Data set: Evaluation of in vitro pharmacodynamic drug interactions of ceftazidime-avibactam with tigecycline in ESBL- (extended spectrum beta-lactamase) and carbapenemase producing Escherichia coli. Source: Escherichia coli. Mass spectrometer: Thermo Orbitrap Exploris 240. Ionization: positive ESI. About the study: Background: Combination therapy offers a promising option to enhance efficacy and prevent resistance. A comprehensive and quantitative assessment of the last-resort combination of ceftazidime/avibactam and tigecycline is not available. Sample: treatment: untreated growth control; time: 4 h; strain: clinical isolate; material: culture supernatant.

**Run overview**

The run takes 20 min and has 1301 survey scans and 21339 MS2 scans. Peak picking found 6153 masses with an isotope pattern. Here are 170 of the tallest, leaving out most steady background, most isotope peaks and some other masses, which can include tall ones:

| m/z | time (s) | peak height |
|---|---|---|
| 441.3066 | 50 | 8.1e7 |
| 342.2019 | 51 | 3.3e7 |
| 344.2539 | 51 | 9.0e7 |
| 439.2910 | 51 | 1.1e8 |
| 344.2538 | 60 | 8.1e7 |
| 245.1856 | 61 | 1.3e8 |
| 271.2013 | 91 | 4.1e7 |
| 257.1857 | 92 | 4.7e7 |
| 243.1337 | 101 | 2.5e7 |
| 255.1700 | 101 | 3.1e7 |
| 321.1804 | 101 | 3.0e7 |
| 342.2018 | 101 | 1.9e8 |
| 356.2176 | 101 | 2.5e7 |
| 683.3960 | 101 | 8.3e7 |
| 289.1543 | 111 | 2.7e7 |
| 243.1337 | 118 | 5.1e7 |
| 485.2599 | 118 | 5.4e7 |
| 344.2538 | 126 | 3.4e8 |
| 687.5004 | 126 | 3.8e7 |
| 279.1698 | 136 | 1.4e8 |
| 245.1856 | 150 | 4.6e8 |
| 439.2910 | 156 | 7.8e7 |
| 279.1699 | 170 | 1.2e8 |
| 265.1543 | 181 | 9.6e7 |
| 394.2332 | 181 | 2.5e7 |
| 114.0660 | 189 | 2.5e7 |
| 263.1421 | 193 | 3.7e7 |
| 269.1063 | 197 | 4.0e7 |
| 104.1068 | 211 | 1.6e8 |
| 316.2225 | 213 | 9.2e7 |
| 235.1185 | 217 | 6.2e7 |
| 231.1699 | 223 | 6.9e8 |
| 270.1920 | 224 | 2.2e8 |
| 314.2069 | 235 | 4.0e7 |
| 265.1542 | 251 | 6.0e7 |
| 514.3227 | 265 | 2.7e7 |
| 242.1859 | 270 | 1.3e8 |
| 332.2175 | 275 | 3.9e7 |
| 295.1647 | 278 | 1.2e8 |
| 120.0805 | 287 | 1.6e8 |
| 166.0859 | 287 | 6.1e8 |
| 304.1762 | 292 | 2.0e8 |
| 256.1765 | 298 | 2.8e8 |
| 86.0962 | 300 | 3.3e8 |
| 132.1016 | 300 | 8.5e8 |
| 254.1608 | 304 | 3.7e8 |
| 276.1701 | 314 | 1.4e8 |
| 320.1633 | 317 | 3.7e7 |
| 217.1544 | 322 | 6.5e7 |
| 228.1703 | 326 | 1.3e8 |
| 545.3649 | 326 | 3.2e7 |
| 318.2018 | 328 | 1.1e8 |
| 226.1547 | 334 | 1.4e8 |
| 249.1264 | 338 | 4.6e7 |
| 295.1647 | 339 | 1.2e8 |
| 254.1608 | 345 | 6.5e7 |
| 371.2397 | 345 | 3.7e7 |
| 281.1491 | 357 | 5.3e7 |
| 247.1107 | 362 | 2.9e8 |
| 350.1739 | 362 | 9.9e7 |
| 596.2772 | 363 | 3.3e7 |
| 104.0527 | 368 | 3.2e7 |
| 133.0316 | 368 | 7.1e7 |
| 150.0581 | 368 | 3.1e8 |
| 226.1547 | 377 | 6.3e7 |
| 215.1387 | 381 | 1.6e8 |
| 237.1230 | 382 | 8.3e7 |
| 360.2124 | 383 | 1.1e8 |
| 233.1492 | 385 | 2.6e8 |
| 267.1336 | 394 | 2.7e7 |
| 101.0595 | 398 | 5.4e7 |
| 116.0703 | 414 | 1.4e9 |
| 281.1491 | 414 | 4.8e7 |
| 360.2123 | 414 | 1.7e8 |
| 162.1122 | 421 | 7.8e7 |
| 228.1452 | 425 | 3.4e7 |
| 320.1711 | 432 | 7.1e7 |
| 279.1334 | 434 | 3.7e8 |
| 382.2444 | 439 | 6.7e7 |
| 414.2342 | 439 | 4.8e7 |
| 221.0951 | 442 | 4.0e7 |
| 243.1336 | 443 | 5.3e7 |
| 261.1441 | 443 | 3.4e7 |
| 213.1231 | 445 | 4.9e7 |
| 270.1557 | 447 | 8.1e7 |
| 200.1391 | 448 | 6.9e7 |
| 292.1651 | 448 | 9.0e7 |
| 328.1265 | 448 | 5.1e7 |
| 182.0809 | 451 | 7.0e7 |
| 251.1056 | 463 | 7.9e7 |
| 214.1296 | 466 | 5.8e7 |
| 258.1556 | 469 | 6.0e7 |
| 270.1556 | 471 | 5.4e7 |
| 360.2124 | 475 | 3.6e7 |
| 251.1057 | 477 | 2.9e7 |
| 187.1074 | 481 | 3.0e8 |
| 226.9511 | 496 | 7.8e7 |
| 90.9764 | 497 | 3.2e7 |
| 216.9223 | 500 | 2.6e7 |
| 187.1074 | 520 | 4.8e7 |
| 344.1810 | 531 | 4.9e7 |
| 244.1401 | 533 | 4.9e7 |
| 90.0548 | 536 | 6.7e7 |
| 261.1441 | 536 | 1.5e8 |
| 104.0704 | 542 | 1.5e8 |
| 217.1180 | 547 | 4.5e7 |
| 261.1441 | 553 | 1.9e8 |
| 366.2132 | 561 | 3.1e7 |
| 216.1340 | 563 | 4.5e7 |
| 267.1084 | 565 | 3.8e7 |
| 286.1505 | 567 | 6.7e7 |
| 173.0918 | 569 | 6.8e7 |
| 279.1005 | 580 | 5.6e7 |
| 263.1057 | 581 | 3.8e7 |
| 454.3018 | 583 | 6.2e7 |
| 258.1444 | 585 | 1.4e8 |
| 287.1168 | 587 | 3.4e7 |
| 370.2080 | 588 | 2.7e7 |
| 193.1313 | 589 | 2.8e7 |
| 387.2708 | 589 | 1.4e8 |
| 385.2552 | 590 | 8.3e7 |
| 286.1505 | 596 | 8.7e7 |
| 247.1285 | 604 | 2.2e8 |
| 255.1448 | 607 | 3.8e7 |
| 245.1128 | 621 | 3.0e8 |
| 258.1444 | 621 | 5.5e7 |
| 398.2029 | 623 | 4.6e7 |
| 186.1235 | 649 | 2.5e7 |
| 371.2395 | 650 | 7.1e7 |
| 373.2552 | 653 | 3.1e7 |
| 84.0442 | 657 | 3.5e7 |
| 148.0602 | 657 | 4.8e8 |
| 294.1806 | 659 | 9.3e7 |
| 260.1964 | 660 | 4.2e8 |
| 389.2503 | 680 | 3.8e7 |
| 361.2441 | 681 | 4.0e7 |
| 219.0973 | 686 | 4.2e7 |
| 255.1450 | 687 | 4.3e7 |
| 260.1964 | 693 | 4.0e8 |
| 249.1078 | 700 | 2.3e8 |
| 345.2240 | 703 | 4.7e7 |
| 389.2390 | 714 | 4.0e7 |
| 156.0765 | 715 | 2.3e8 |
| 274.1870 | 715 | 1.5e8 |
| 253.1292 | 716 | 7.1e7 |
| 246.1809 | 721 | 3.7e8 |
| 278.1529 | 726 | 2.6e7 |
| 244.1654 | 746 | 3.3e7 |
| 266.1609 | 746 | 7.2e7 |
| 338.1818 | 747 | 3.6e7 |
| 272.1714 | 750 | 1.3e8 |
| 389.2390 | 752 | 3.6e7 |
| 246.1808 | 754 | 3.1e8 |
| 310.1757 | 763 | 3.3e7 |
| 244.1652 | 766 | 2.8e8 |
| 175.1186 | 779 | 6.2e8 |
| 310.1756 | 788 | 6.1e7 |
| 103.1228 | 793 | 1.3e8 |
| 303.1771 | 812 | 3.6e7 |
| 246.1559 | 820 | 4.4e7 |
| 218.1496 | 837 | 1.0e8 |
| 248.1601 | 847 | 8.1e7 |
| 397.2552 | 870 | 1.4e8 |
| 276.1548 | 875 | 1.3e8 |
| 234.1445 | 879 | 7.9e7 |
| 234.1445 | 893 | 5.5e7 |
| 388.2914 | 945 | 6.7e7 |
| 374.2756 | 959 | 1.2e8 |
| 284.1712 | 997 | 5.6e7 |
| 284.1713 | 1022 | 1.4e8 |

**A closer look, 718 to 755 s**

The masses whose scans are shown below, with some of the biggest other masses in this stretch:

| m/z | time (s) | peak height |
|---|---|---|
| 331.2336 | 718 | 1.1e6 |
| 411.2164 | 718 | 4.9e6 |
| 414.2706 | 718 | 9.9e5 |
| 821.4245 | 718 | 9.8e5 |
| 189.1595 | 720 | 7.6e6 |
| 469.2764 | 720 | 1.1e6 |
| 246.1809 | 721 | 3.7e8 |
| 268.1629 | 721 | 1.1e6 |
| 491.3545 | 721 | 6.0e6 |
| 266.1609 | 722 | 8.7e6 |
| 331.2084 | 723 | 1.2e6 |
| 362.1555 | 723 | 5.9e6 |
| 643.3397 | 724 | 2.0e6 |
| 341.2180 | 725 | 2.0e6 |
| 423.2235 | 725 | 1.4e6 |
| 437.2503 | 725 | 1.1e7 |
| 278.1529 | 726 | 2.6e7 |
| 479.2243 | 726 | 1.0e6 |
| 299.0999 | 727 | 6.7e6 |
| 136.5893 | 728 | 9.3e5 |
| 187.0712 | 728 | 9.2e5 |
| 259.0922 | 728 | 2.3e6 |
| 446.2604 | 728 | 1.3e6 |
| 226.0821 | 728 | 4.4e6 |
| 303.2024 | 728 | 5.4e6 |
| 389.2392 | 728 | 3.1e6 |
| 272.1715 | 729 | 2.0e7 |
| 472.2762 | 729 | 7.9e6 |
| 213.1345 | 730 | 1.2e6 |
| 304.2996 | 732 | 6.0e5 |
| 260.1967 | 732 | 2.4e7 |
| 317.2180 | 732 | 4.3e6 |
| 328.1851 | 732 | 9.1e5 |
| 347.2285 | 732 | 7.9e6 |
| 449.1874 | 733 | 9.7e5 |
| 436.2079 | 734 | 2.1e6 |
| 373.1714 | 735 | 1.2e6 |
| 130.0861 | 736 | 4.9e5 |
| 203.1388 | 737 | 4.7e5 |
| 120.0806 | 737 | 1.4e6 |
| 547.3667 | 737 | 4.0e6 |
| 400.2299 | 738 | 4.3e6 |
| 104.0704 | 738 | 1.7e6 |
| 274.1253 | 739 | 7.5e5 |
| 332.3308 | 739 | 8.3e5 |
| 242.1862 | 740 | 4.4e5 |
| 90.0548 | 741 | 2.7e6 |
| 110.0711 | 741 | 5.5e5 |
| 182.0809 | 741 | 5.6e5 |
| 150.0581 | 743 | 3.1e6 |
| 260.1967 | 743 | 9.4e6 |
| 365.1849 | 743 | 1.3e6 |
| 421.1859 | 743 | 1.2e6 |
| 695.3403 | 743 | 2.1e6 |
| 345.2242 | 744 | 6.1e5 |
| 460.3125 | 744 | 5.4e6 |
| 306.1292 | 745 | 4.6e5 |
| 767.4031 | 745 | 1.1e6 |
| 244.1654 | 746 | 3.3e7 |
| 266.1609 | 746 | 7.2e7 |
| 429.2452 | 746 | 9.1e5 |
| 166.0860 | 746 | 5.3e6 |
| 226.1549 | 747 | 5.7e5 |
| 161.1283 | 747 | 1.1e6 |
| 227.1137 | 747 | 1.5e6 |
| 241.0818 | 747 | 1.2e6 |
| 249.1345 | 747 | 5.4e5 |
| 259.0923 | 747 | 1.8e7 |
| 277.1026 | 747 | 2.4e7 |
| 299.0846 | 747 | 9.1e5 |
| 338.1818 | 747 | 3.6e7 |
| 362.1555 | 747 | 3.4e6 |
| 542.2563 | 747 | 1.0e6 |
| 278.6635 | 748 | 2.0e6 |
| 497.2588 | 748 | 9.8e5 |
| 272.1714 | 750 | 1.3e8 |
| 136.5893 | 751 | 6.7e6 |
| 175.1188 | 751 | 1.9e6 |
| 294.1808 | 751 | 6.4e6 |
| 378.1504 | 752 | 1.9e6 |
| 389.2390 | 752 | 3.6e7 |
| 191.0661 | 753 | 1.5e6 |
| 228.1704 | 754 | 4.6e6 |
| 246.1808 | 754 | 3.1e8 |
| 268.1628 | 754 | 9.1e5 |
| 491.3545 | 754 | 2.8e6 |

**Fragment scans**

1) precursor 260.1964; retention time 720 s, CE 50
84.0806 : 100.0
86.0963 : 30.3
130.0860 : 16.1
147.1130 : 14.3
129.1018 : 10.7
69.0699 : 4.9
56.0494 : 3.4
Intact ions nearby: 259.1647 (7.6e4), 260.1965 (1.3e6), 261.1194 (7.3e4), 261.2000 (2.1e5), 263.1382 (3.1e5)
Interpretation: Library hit: H-Lys-Leu-OH; C12H25N3O3; [M+H]+; CC(C)CC(NC(=O)C(N)CCCCN)C(=O)O. Could also be isoleucyl-lysine (CCC(C)C(N)C(=O)NC(CCCCN)C(=O)O).
Assigned peaks:
56.0494 = C3H6N+
84.0806 = C5H10N+
86.0963 = C5H12N+
129.1018 = C6H13N2O+
130.0860 = C6H12NO2+
147.1130 = C6H15N2O2+

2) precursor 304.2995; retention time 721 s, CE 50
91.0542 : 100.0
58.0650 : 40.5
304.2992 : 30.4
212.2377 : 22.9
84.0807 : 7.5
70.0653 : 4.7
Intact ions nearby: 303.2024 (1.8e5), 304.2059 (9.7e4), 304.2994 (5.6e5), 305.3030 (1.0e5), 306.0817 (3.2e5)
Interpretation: Composition C21H38N+; not identified further. Confidence 1.00.
Assigned peaks:
58.0650 = C3H8N+
70.0653 = C4H8N+
84.0807 = C5H10N+
91.0542 = C7H7+
212.2377 = C14H30N+
304.2992 = C21H38N+ precursor

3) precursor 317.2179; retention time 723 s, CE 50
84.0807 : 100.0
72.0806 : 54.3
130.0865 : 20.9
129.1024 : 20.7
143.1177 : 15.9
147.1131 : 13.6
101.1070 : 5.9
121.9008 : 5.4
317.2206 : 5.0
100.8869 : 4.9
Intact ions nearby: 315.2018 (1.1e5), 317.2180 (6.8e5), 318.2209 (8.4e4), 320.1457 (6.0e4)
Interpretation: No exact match. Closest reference: alanylprolyllysine, CC(N)C(=O)N1CCCC1C(=O)NC(CCCCN)C(=O)O ([M+H]+ 315.2027), shifted by +2.0157 (+H2). Formula C14H28N4O4, [M+H]+. The formula is firmer than the structure.
Assigned peaks:
72.0806 = C4H10N+
84.0807 = C5H10N+
101.1070 = C5H13N2+
129.1024 = C6H13N2O+
130.0865 = C6H12NO2+
143.1177 = C7H15N2O+
147.1131 = C6H15N2O2+
317.2206 = C14H29N4O4+ precursor

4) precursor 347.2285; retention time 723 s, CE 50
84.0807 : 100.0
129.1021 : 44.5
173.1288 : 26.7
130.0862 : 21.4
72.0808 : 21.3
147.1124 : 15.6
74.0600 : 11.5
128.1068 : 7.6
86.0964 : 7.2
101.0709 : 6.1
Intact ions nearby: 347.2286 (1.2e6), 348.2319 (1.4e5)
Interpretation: Likely formula C15H30N4O5 ([M+H]+, ion C15H31N4O5+). Confidence 1.00.
Possible structures for C15H30N4O5 [M+H]+ (probability):
threonylvalyllysine, CC(C)C(NC(=O)C(N)C(C)O)C(=O)NC(CCCCN)C(=O)O: 0.49
other: 0.51
Assigned peaks:
72.0808 = C4H10N+
74.0600 = C3H8NO+
84.0807 = C5H10N+
86.0964 = C5H12N+
101.0709 = C4H9N2O+
128.1068 = C7H14NO+
129.1021 = C6H13N2O+
130.0862 = C6H12NO2+
147.1124 = C6H15N2O2+
173.1288 = C8H17N2O2+

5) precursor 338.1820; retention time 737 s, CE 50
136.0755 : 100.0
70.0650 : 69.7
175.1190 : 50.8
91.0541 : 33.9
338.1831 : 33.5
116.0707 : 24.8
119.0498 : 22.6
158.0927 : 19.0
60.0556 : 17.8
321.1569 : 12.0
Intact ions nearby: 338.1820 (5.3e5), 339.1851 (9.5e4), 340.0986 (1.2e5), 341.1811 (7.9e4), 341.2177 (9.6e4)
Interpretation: [M+H]+ of C15H23N5O4; probably Kyotorphin, N=C(N)NCCCC(NC(=O)C(N)Cc1ccc(O)cc1)C(=O)O or a near isomer. Confidence 0.81. Class: Carboxylic acids and derivatives.
Assigned peaks:
70.0650 = C4H8N+
91.0541 = C7H7+
116.0707 = C5H10NO2+
119.0498 = C8H7O+
136.0755 = C8H10NO+
158.0927 = C6H12N3O2+
175.1190 = C6H15N4O2+
338.1831 = C15H24N5O4+ precursor

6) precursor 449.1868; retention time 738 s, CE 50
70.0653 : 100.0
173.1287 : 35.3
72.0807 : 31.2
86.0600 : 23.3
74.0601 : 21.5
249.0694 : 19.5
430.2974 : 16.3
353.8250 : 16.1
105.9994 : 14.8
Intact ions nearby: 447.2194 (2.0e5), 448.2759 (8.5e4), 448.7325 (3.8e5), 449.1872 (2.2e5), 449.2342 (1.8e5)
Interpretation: Likely formula C17H28N4O10 ([M+H]+, ion C17H29N4O10+). This scan alone may not settle the call. Confidence 0.93. The spectrum may be mixed.
Possible structures for C17H28N4O10 [M+H]+ (probability):
CC(C)C(NC(=O)C(N)C(C)O)C(=O)NC(CC(=O)O)C(=O)NC(CC(=O)O)C(=O)O (in silico): 0.08
CC(C)C(NC(=O)C(N)C(C)O)C(=O)NC(CC(=O)NC(CC(=O)O)C(=O)O)C(=O)O (in silico): 0.04
other: 0.88
Assigned peaks:
70.0653 = C4H8N+
72.0807 = C4H10N+
74.0601 = C3H8NO+
86.0600 = C4H8NO+
173.1287 = C8H17N2O2+

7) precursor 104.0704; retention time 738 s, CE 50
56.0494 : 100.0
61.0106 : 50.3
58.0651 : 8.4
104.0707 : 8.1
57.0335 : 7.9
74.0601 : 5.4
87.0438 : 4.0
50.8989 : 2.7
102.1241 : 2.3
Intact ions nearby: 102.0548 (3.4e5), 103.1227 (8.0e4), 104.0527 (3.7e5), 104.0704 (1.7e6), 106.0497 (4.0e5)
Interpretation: Likely formula C4H9NO2 ([M+H]+, ion C4H10NO2+). Confidence 0.86.
Possible structures for C4H9NO2 [M+H]+ (probability):
(3-aminooxetan-3-yl)methanol, NC1(CO)COC1: 0.11
other: 0.89
Assigned peaks:
56.0494 = C3H6N+
57.0335 = C3H5O+
58.0651 = C3H8N+
74.0601 = C3H8NO+
87.0438 = C4H7O2+
104.0707 = C4H10NO2+ precursor

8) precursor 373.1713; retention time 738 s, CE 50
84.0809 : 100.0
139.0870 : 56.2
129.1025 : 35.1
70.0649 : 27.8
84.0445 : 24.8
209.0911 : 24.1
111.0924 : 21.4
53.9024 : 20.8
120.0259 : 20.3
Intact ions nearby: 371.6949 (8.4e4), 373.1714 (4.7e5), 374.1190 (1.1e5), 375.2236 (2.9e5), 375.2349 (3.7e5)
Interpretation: Best ion formula, uncertain: C15H25N4O7+. Confidence 0.80.
Assigned peaks:
70.0649 = C4H8N+
84.0445 = C4H6NO+
84.0809 = C5H10N+
111.0924 = C6H11N2+
129.1025 = C6H13N2O+
139.0870 = C7H11N2O+
209.0911 = C10H13N2O3+

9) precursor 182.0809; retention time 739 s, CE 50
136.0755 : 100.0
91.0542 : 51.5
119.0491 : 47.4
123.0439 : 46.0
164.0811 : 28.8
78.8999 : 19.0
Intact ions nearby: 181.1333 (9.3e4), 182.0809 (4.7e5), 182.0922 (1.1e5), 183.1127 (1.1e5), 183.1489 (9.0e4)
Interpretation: Likely Tyrosine, NC(Cc1ccc(O)cc1)C(=O)O (C9H11NO3, [M+H]+). Confidence 0.90.
Possible structures for C9H11NO3 [M+H]+ (probability):
Tyrosine, NC(Cc1ccc(O)cc1)C(=O)O: 0.90
other: 0.10
Assigned peaks:
91.0542 = C7H7+ benzyl/tropylium
119.0491 = C8H7O+
123.0439 = C7H7O2+
136.0755 = C8H10NO+ tyrosine immonium

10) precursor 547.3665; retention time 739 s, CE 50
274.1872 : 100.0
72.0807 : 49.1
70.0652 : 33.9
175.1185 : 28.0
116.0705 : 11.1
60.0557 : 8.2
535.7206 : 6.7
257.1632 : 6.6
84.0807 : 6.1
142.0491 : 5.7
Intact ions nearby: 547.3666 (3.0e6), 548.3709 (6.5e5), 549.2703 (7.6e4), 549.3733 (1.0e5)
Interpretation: Best ion formula, uncertain: C22H47N10O6+. Confidence 0.84. Class: Carboxylic acids and derivatives.
Assigned peaks:
70.0652 = C4H8N+
72.0807 = C4H10N+
84.0807 = C5H10N+
116.0705 = C5H10NO2+
142.0491 = C6H8NO3+
175.1185 = C6H15N4O2+
274.1872 = C11H24N5O3+

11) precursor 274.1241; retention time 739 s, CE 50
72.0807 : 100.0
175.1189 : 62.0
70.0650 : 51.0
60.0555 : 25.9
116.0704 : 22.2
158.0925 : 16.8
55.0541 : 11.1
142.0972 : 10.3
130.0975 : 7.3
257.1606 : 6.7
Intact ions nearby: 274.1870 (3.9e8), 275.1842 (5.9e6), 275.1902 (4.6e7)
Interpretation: Fragments with one fitting formula: 116.0704 C5H10NO2+, 72.0807 C4H10N+, 70.0650 C4H8N+, 55.0541 C4H7+. The spectrum may be mixed.

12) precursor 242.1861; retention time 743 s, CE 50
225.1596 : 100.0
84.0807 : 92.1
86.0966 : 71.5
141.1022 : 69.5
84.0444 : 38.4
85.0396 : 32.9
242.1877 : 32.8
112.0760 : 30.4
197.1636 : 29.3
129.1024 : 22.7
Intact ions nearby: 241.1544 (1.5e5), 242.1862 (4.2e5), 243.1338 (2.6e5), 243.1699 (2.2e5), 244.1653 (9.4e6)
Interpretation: Likely formula C12H23N3O2 ([M+H]+, ion C12H24N3O2+). Confidence 0.72.
Possible structures for C12H23N3O2 [M+H]+ (probability):
3-(4-aminobutyl)-6-(2-methylpropyl)piperazine-2,5-dione, CC(C)CC1NC(=O)C(CCCCN)NC1=O: 0.34
3-(4-aminobutyl)-6-[(2S)-butan-2-yl]piperazine-2,5-dione, CCC(C)C1NC(=O)C(CCCCN)NC1=O (in silico): 0.12
other: 0.54
Assigned peaks:
84.0444 = C4H6NO+
84.0807 = C5H10N+
85.0396 = C3H5N2O+
86.0966 = C5H12N+
112.0760 = C6H10NO+
129.1024 = C6H13N2O+
141.1022 = C7H13N2O+
225.1596 = C12H21N2O2+
242.1877 = C12H24N3O2+ precursor

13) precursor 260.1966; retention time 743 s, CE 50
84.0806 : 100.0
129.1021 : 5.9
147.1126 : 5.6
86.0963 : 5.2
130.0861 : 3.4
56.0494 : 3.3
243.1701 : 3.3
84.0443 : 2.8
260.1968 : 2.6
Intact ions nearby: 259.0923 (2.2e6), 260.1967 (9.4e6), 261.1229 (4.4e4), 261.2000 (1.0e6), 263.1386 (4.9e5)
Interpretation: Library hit: H-Lys-Leu-OH; C12H25N3O3; [M+H]+; CC(C)CC(NC(=O)C(N)CCCCN)C(=O)O. Stereochemistry is not determined.
Assigned peaks:
56.0494 = C3H6N+
84.0806 = C5H10N+
86.0963 = C5H12N+
129.1021 = C6H13N2O+
130.0861 = C6H12NO2+
147.1126 = C6H15N2O2+
243.1701 = C12H23N2O3+
260.1968 = C12H26N3O3+ precursor

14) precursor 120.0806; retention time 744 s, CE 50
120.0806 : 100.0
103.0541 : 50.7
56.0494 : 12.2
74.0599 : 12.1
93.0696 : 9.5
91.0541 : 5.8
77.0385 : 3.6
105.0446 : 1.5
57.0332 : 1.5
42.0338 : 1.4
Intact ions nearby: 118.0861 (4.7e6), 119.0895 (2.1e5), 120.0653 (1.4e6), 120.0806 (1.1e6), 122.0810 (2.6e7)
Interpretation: Composition C8H10N+; not identified further. May be an in-source fragment. Confidence 1.00.
Assigned peaks:
56.0494 = C3H6N+
77.0385 = C6H5+
91.0541 = C7H7+
93.0696 = C7H9+
103.0541 = C8H7+
120.0806 = C8H10N+ precursor

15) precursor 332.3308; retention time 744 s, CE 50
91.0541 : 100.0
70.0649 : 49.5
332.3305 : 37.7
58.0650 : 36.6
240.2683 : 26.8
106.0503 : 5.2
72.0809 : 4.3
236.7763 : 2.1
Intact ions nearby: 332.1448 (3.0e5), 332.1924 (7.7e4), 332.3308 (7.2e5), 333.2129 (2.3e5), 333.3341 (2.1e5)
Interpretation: Composition C23H42N+; not identified further. Confidence 1.00.
Assigned peaks:
58.0650 = C3H8N+
70.0649 = C4H8N+
72.0809 = C4H10N+
91.0541 = C7H7+
240.2683 = C16H34N+
332.3305 = C23H42N+ precursor

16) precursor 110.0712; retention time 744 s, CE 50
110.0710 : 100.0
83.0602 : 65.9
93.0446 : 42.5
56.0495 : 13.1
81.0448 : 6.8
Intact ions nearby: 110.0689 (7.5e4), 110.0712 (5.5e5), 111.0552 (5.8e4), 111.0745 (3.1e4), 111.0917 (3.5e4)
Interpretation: Composition C5H8N3+; not identified further. May be an in-source fragment. Confidence 1.00.
Assigned peaks:
56.0495 = C3H6N+
81.0448 = C4H5N2+
83.0602 = C4H7N2+
93.0446 = C5H5N2+
110.0710 = C5H8N3+ precursor

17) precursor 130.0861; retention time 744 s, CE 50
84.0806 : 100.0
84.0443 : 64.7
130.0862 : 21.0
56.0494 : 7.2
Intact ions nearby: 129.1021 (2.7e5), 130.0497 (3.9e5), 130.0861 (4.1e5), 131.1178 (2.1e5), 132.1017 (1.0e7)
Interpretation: Composition C6H12NO2+; not identified further. May be an in-source fragment. Confidence 1.00.
Assigned peaks:
56.0494 = C3H6N+
84.0443 = C4H6NO+
84.0806 = C5H10N+
130.0862 = C6H12NO2+ precursor

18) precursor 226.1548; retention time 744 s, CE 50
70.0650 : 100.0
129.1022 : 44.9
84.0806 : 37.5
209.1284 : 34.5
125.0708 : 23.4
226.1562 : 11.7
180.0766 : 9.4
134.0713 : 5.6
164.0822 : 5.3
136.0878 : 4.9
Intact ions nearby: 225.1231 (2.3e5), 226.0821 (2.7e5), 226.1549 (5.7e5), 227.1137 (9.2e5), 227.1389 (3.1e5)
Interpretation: Composition C11H20N3O2+; not identified further. Confidence 1.00.
Assigned peaks:
70.0650 = C4H8N+
84.0806 = C5H10N+
125.0708 = C6H9N2O+
129.1022 = C6H13N2O+
164.0822 = C8H10N3O+
209.1284 = C11H17N2O2+
226.1562 = C11H20N3O2+ precursor

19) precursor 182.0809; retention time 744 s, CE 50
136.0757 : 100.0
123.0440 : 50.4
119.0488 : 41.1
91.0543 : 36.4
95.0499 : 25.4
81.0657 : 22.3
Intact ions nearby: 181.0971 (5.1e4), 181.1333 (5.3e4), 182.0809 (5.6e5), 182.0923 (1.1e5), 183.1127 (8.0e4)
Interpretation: [M+H]+, C9H11NO3, NC(Cc1ccc(O)cc1)C(=O)O, Tyrosine [level 2] Isomers are not excluded.
Assigned peaks:
91.0543 = C7H7+ benzyl/tropylium
95.0499 = C6H7O+
119.0488 = C8H7O+
123.0440 = C7H7O2+
136.0757 = C8H10NO+ tyrosine immonium

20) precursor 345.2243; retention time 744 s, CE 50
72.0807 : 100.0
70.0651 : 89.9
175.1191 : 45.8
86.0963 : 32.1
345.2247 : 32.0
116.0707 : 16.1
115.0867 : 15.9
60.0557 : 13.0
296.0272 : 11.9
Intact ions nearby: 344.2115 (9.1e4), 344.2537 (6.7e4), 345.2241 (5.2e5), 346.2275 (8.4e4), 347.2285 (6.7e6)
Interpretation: Likely formula C14H28N6O4 ([M+H]+, ion C14H29N6O4+). Confidence 0.98.
Assigned peaks:
70.0651 = C4H8N+
72.0807 = C4H10N+
86.0963 = C5H12N+
115.0867 = C5H11N2O+
116.0707 = C5H10NO2+
175.1191 = C6H15N4O2+
345.2247 = C14H29N6O4+ precursor

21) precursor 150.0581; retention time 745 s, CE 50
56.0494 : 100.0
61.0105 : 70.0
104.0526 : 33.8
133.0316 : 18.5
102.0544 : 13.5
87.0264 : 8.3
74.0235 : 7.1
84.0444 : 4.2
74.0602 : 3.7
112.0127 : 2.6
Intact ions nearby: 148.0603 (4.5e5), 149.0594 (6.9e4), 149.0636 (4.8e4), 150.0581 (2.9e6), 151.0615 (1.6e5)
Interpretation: C5H11NO2S, seen as [M+H]+. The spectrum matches Methionine, CSCCC(N)C(=O)O (MSI level 2). Regioisomers cannot be ruled out by MS2.
Assigned peaks:
56.0494 = C3H6N+
61.0105 = C2H5S+
74.0235 = C2H4NO2+
74.0602 = C3H8NO+
84.0444 = C4H6NO+
87.0264 = C4H7S+
102.0544 = C4H8NO2+
104.0526 = C4H10NS+
133.0316 = C5H9O2S+

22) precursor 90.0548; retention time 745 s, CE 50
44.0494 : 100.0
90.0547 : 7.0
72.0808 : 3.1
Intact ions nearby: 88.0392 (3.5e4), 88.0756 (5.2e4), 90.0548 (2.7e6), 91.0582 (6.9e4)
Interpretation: Composition C3H8NO2+; not identified further. Confidence 1.00.
Assigned peaks:
44.0494 = C2H6N+
90.0547 = C3H8NO2+ precursor

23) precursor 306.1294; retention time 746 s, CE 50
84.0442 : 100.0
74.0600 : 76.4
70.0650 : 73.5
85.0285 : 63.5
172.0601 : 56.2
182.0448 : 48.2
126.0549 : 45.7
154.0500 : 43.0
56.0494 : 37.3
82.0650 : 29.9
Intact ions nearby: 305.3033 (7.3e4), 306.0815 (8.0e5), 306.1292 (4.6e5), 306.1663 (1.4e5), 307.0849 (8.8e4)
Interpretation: Likely formula C11H19N3O7 ([M+H]+, ion C11H20N3O7+). Confidence 0.96.
Assigned peaks:
56.0494 = C3H6N+
70.0650 = C4H8N+
74.0600 = C3H8NO+
82.0650 = C5H8N+
84.0442 = C4H6NO+
85.0285 = C4H5O2+
126.0549 = C6H8NO2+
154.0500 = C7H8NO3+
172.0601 = C7H10NO4+
182.0448 = C8H8NO4+

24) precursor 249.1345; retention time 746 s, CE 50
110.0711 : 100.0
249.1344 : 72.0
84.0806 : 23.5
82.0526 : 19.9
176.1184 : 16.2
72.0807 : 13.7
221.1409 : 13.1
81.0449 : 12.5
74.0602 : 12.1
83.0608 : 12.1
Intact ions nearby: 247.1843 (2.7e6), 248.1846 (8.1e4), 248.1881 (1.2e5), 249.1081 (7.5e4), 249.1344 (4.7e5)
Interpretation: Level 3: related to the [M+H]+ ion of Cyclo(his-pro), O=C1NC(Cc2cnc[nH]2)C(=O)N2CCCC12, with +CH2 (+14.0157 Da). Likely C12H16N4O2, observed as [M+H]+. Most simply one more CH2 (methylated form or homolog), position undetermined. The formula is firmer than the structure.
Assigned peaks:
81.0449 = C4H5N2+
83.0608 = C4H7N2+
84.0806 = C5H10N+
110.0711 = C5H8N3+
176.1184 = C10H14N3+
249.1344 = C12H17N4O2+ precursor

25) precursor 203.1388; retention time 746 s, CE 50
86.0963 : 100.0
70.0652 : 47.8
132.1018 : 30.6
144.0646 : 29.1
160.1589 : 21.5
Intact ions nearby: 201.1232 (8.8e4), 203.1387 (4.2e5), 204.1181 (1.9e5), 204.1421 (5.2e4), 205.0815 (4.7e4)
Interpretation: Likely formula C9H18N2O3 ([M+H]+, ion C9H19N2O3+). Confidence 0.91.
Possible structures for C9H18N2O3 [M+H]+ (probability):
Ala-Ile, CCC(C)C(NC(=O)C(C)N)C(=O)O: 0.42
Leu-ala, CC(C)CC(N)C(=O)NC(C)C(=O)O: 0.04
other: 0.54
Assigned peaks:
70.0652 = C4H8N+
86.0963 = C5H12N+
132.1018 = C6H14NO2+
144.0646 = C6H10NO3+

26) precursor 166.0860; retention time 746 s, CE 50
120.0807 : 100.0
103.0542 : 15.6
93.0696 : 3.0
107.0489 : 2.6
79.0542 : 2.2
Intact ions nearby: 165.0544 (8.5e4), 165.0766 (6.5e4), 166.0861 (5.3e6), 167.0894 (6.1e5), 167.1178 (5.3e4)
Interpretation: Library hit: Phenylalanine; C9H11NO2; [M+H]+; NC(Cc1ccccc1)C(=O)O.
Assigned peaks:
79.0542 = C6H7+
93.0696 = C7H9+
103.0542 = C8H7+
107.0489 = C7H7O+
120.0807 = C8H10N+

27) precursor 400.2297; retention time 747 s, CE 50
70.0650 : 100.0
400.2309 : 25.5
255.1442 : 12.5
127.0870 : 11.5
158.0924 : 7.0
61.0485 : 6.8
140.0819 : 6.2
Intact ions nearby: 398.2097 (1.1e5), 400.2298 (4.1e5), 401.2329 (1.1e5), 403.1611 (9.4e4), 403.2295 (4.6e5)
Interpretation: Likely formula C16H29N7O5 ([M+H]+, ion C16H30N7O5+). Confidence 0.98. Class: Polypeptides.
Assigned peaks:
70.0650 = C4H8N+
127.0870 = C6H11N2O+
140.0819 = C6H10N3O+
158.0924 = C6H12N3O2+
255.1442 = C11H19N4O3+
400.2309 = C16H30N7O5+ precursor

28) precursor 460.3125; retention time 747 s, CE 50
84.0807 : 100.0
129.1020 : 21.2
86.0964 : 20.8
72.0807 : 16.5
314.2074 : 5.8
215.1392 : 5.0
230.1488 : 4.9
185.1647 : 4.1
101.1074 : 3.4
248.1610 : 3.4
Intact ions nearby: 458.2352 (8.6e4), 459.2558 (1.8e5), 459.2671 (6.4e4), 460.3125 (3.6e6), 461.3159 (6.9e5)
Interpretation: Likely formula C21H41N5O6 ([M+H]+, ion C21H42N5O6+). Confidence 0.97.
Assigned peaks:
72.0807 = C4H10N+
84.0807 = C5H10N+
86.0964 = C5H12N+
129.1020 = C6H13N2O+
185.1647 = C10H21N2O+
215.1392 = C10H19N2O3+
230.1488 = C10H20N3O3+
314.2074 = C15H28N3O4+

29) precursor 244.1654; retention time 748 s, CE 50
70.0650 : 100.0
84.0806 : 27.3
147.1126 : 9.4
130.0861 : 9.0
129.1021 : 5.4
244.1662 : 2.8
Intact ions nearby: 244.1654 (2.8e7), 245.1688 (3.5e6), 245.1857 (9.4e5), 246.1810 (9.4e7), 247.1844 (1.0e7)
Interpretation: Composition C11H22N3O3+; not identified further. Confidence 1.00.
Assigned peaks:
70.0650 = C4H8N+
84.0806 = C5H10N+
129.1021 = C6H13N2O+
130.0861 = C6H12NO2+
147.1126 = C6H15N2O2+
244.1662 = C11H22N3O3+ precursor

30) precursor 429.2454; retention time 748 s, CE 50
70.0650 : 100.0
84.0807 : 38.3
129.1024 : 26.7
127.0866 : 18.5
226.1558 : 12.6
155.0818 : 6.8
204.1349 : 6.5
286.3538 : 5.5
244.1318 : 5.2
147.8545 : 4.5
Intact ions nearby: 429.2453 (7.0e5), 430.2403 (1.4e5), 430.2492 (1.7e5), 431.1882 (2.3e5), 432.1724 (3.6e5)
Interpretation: Likely formula C18H32N6O6 ([M+H]+, ion C18H33N6O6+). Confidence 0.99.
Assigned peaks:
70.0650 = C4H8N+
84.0807 = C5H10N+
127.0866 = C6H11N2O+
129.1024 = C6H13N2O+
155.0818 = C7H11N2O2+
204.1349 = C8H18N3O3+

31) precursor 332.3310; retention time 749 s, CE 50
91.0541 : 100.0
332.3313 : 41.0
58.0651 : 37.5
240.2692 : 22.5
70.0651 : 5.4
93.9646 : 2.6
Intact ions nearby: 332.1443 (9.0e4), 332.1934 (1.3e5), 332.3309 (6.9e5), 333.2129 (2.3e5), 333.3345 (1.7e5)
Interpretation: Benzyl-dimethyl-tetradecylammonium, CCCCCCCCCCCCCC[N+](C)(C)Cc1ccccc1 or a close isomer (C23H42N, [M]+). Confidence 0.96.
Assigned peaks:
58.0651 = C3H8N+
70.0651 = C4H8N+
91.0541 = C7H7+
240.2692 = C16H34N+
332.3313 = C23H42N+ precursor

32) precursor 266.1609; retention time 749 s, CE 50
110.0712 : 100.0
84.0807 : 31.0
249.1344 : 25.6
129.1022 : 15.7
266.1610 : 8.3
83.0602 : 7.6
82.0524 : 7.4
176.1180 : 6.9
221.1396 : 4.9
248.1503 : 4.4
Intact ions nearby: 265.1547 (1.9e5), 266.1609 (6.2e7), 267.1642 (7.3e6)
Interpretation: Elutes with scan 24, and together they fit one molecule, C12H16N4O2, as [M+H]+ there and [M+NH4]+ here. That would make the ion C12H20N5O2+.
Assigned peaks:
83.0602 = C4H7N2+
84.0807 = C5H10N+
110.0712 = C5H8N3+
129.1022 = C6H13N2O+
176.1180 = C10H14N3+
248.1503 = C12H18N5O+
249.1344 = C12H17N4O2+
266.1610 = C12H20N5O2+ precursor

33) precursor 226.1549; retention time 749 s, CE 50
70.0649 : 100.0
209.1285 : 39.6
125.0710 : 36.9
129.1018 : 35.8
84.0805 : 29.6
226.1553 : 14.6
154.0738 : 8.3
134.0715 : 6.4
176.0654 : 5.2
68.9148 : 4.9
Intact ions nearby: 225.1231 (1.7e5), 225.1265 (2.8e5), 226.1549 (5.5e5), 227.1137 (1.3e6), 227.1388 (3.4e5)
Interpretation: Composition C11H20N3O2+; not identified further. Confidence 1.00. Class: Carboxylic acids and derivatives.
Assigned peaks:
70.0649 = C4H8N+
84.0805 = C5H10N+
125.0710 = C6H9N2O+
129.1018 = C6H13N2O+
209.1285 = C11H17N2O2+
226.1553 = C11H20N3O2+ precursor

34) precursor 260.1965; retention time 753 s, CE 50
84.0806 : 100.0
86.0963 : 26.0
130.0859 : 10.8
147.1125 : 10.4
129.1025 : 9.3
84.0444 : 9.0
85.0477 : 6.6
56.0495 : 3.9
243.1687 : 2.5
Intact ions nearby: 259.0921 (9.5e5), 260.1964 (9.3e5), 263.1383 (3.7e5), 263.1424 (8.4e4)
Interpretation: C12H25N3O3, seen as [M+H]+. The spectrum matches H-Lys-Leu-OH, CC(C)CC(NC(=O)C(N)CCCCN)C(=O)O (MSI level 2). The isomer Lysyl-Isoleucine (CCC(C)C(NC(=O)C(N)CCCCN)C(=O)O) fits about as well.
Assigned peaks:
56.0495 = C3H6N+
84.0806 = C5H10N+
86.0963 = C5H12N+
129.1025 = C6H13N2O+
130.0859 = C6H12NO2+
147.1125 = C6H15N2O2+

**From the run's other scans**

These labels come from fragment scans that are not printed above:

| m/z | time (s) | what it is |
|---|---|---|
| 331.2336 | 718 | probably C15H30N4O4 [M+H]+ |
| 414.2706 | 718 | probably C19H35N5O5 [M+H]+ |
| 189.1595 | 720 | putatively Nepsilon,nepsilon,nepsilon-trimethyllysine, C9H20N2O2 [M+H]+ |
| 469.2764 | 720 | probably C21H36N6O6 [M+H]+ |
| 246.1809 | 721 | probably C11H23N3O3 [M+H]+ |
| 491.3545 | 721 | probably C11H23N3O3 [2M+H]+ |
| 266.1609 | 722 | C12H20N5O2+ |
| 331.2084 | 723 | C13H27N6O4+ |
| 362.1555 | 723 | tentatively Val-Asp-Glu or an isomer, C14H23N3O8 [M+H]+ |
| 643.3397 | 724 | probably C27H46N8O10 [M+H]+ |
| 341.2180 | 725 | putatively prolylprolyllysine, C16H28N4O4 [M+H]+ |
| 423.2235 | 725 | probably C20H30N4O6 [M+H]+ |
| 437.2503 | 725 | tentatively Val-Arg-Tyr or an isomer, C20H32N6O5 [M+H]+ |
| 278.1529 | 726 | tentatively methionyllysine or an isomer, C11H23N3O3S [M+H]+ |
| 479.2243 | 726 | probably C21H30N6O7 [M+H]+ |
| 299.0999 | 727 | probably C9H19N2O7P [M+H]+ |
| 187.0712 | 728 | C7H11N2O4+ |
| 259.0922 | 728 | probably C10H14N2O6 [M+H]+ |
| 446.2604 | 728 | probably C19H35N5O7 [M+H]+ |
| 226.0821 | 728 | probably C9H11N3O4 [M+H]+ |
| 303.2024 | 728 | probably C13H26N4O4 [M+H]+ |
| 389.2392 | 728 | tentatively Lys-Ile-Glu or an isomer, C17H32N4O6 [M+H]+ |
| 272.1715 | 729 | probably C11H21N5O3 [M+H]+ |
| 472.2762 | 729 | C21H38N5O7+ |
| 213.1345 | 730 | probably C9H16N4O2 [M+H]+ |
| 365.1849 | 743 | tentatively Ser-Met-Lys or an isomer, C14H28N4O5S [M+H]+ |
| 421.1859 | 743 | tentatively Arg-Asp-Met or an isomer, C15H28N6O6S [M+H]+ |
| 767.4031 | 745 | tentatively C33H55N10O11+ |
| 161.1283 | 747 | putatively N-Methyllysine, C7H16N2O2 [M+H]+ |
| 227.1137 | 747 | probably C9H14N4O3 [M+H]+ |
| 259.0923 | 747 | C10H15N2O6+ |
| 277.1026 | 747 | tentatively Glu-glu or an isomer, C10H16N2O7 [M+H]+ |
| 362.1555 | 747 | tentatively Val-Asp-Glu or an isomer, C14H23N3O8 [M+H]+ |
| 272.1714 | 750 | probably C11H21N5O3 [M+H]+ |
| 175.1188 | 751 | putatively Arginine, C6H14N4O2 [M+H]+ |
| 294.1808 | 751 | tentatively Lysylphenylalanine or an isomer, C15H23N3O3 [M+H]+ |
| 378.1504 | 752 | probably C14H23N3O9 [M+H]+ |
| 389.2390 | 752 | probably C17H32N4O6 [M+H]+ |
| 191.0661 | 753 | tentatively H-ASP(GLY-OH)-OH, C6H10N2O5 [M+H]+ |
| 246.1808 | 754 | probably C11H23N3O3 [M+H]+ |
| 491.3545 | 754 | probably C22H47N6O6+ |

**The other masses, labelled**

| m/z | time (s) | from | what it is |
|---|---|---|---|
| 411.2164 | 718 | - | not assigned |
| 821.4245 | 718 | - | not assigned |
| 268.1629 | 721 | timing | probably [M+Na]+ of the molecule that gives 246.1809 (C11H23N3O3) |
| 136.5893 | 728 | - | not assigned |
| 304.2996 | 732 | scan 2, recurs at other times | C21H38N+ (perhaps background, or a peak's tail) |
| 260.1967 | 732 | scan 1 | putatively H-Lys-Leu-OH or an isomer, C12H25N3O3 [M+H]+ |
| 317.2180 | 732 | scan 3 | probably C14H28N4O4 [M+H]+ |
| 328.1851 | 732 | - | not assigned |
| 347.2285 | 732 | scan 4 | probably C15H30N4O5 [M+H]+ |
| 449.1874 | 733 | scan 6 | probably C17H28N4O10 [M+H]+ (the spectrum may be mixed) |
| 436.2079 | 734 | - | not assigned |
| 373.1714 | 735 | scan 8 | tentatively C15H25N4O7+ |
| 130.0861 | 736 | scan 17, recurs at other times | C6H12NO2+ (perhaps background, or a peak's tail) |
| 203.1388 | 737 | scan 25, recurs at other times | probably C9H18N2O3 [M+H]+ (perhaps background, or a peak's tail) |
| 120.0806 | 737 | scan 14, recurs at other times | C8H10N+ (perhaps background, or a peak's tail) |
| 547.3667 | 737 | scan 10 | tentatively C22H47N10O6+ |
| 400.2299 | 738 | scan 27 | probably C16H29N7O5 [M+H]+ |
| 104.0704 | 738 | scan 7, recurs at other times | probably C4H9NO2 [M+H]+ (perhaps background, or a peak's tail) |
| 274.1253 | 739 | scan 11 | not assigned |
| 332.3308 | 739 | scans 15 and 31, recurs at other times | Benzyl-dimethyl-tetradecylammonium or an isomer, C23H42N [M]+, usually a lab contaminant (perhaps background, or a peak's tail) |
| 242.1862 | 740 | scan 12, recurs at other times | probably C12H23N3O2 [M+H]+ (perhaps background, or a peak's tail) |
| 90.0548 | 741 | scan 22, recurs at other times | C3H8NO2+ (perhaps background, or a peak's tail) |
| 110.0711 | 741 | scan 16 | C5H8N3+ |
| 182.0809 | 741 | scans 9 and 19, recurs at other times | likely Tyrosine, C9H11NO3 [M+H]+ (perhaps background, or a peak's tail) |
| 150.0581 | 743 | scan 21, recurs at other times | putatively Methionine, C5H11NO2S [M+H]+ (perhaps background, or a peak's tail) |
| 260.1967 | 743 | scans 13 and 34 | putatively H-Lys-Leu-OH or an isomer, C12H25N3O3 [M+H]+ |
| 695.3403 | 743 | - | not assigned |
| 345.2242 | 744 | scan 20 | probably C14H28N6O4 [M+H]+ |
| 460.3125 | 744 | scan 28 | probably C21H41N5O6 [M+H]+ |
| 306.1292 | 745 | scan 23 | probably C11H19N3O7 [M+H]+ |
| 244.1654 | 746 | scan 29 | C11H22N3O3+ |
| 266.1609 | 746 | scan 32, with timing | probably [M+NH4]+ of the molecule that gives 249.1345 (C12H16N4O2) |
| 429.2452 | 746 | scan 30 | probably C18H32N6O6 [M+H]+ |
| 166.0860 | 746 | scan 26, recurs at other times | putatively Phenylalanine, C9H11NO2 [M+H]+ (perhaps background, or a peak's tail) |
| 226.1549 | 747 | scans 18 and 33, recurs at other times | C11H20N3O2+ (perhaps background, or a peak's tail) |
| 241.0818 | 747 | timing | probably [M+H-2H2O]+ of the molecule that gives 277.1026 (tentatively Glu-glu or an isomer) |
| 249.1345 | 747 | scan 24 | probably C12H16N4O2 [M+H]+ |
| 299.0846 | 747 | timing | probably [M+Na]+ of the molecule that gives 277.1026 (tentatively Glu-glu or an isomer) |
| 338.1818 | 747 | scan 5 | likely Kyotorphin or an isomer, C15H23N5O4 [M+H]+ |
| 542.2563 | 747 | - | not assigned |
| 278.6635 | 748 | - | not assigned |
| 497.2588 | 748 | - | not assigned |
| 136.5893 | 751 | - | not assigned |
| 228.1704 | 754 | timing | probably [M+H-H2O]+ of the molecule that gives 246.1808 (C11H23N3O3) |
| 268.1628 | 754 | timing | probably [M+Na]+ of the molecule that gives 246.1808 (C11H23N3O3) |

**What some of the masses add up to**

- At 721 s, 2 masses probably come from one molecule, C11H23N3O3: 246.1809 [M+H]+ and 268.1629 [M+Na]+.
- At 747 s, 3 masses probably come from one molecule, tentatively Glu-glu or an isomer (C10H16N2O7): 277.1026 [M+H]+, 299.0846 [M+Na]+ and 241.0818 [M+H-2H2O]+.
- At 747 s, 2 masses probably come from one molecule, C12H16N4O2: 249.1345 [M+H]+ and 266.1609 [M+NH4]+.
- At 754 s, 3 masses probably come from one molecule, C11H23N3O3: 246.1808 [M+H]+, 268.1628 [M+Na]+ and 228.1704 [M+H-H2O]+.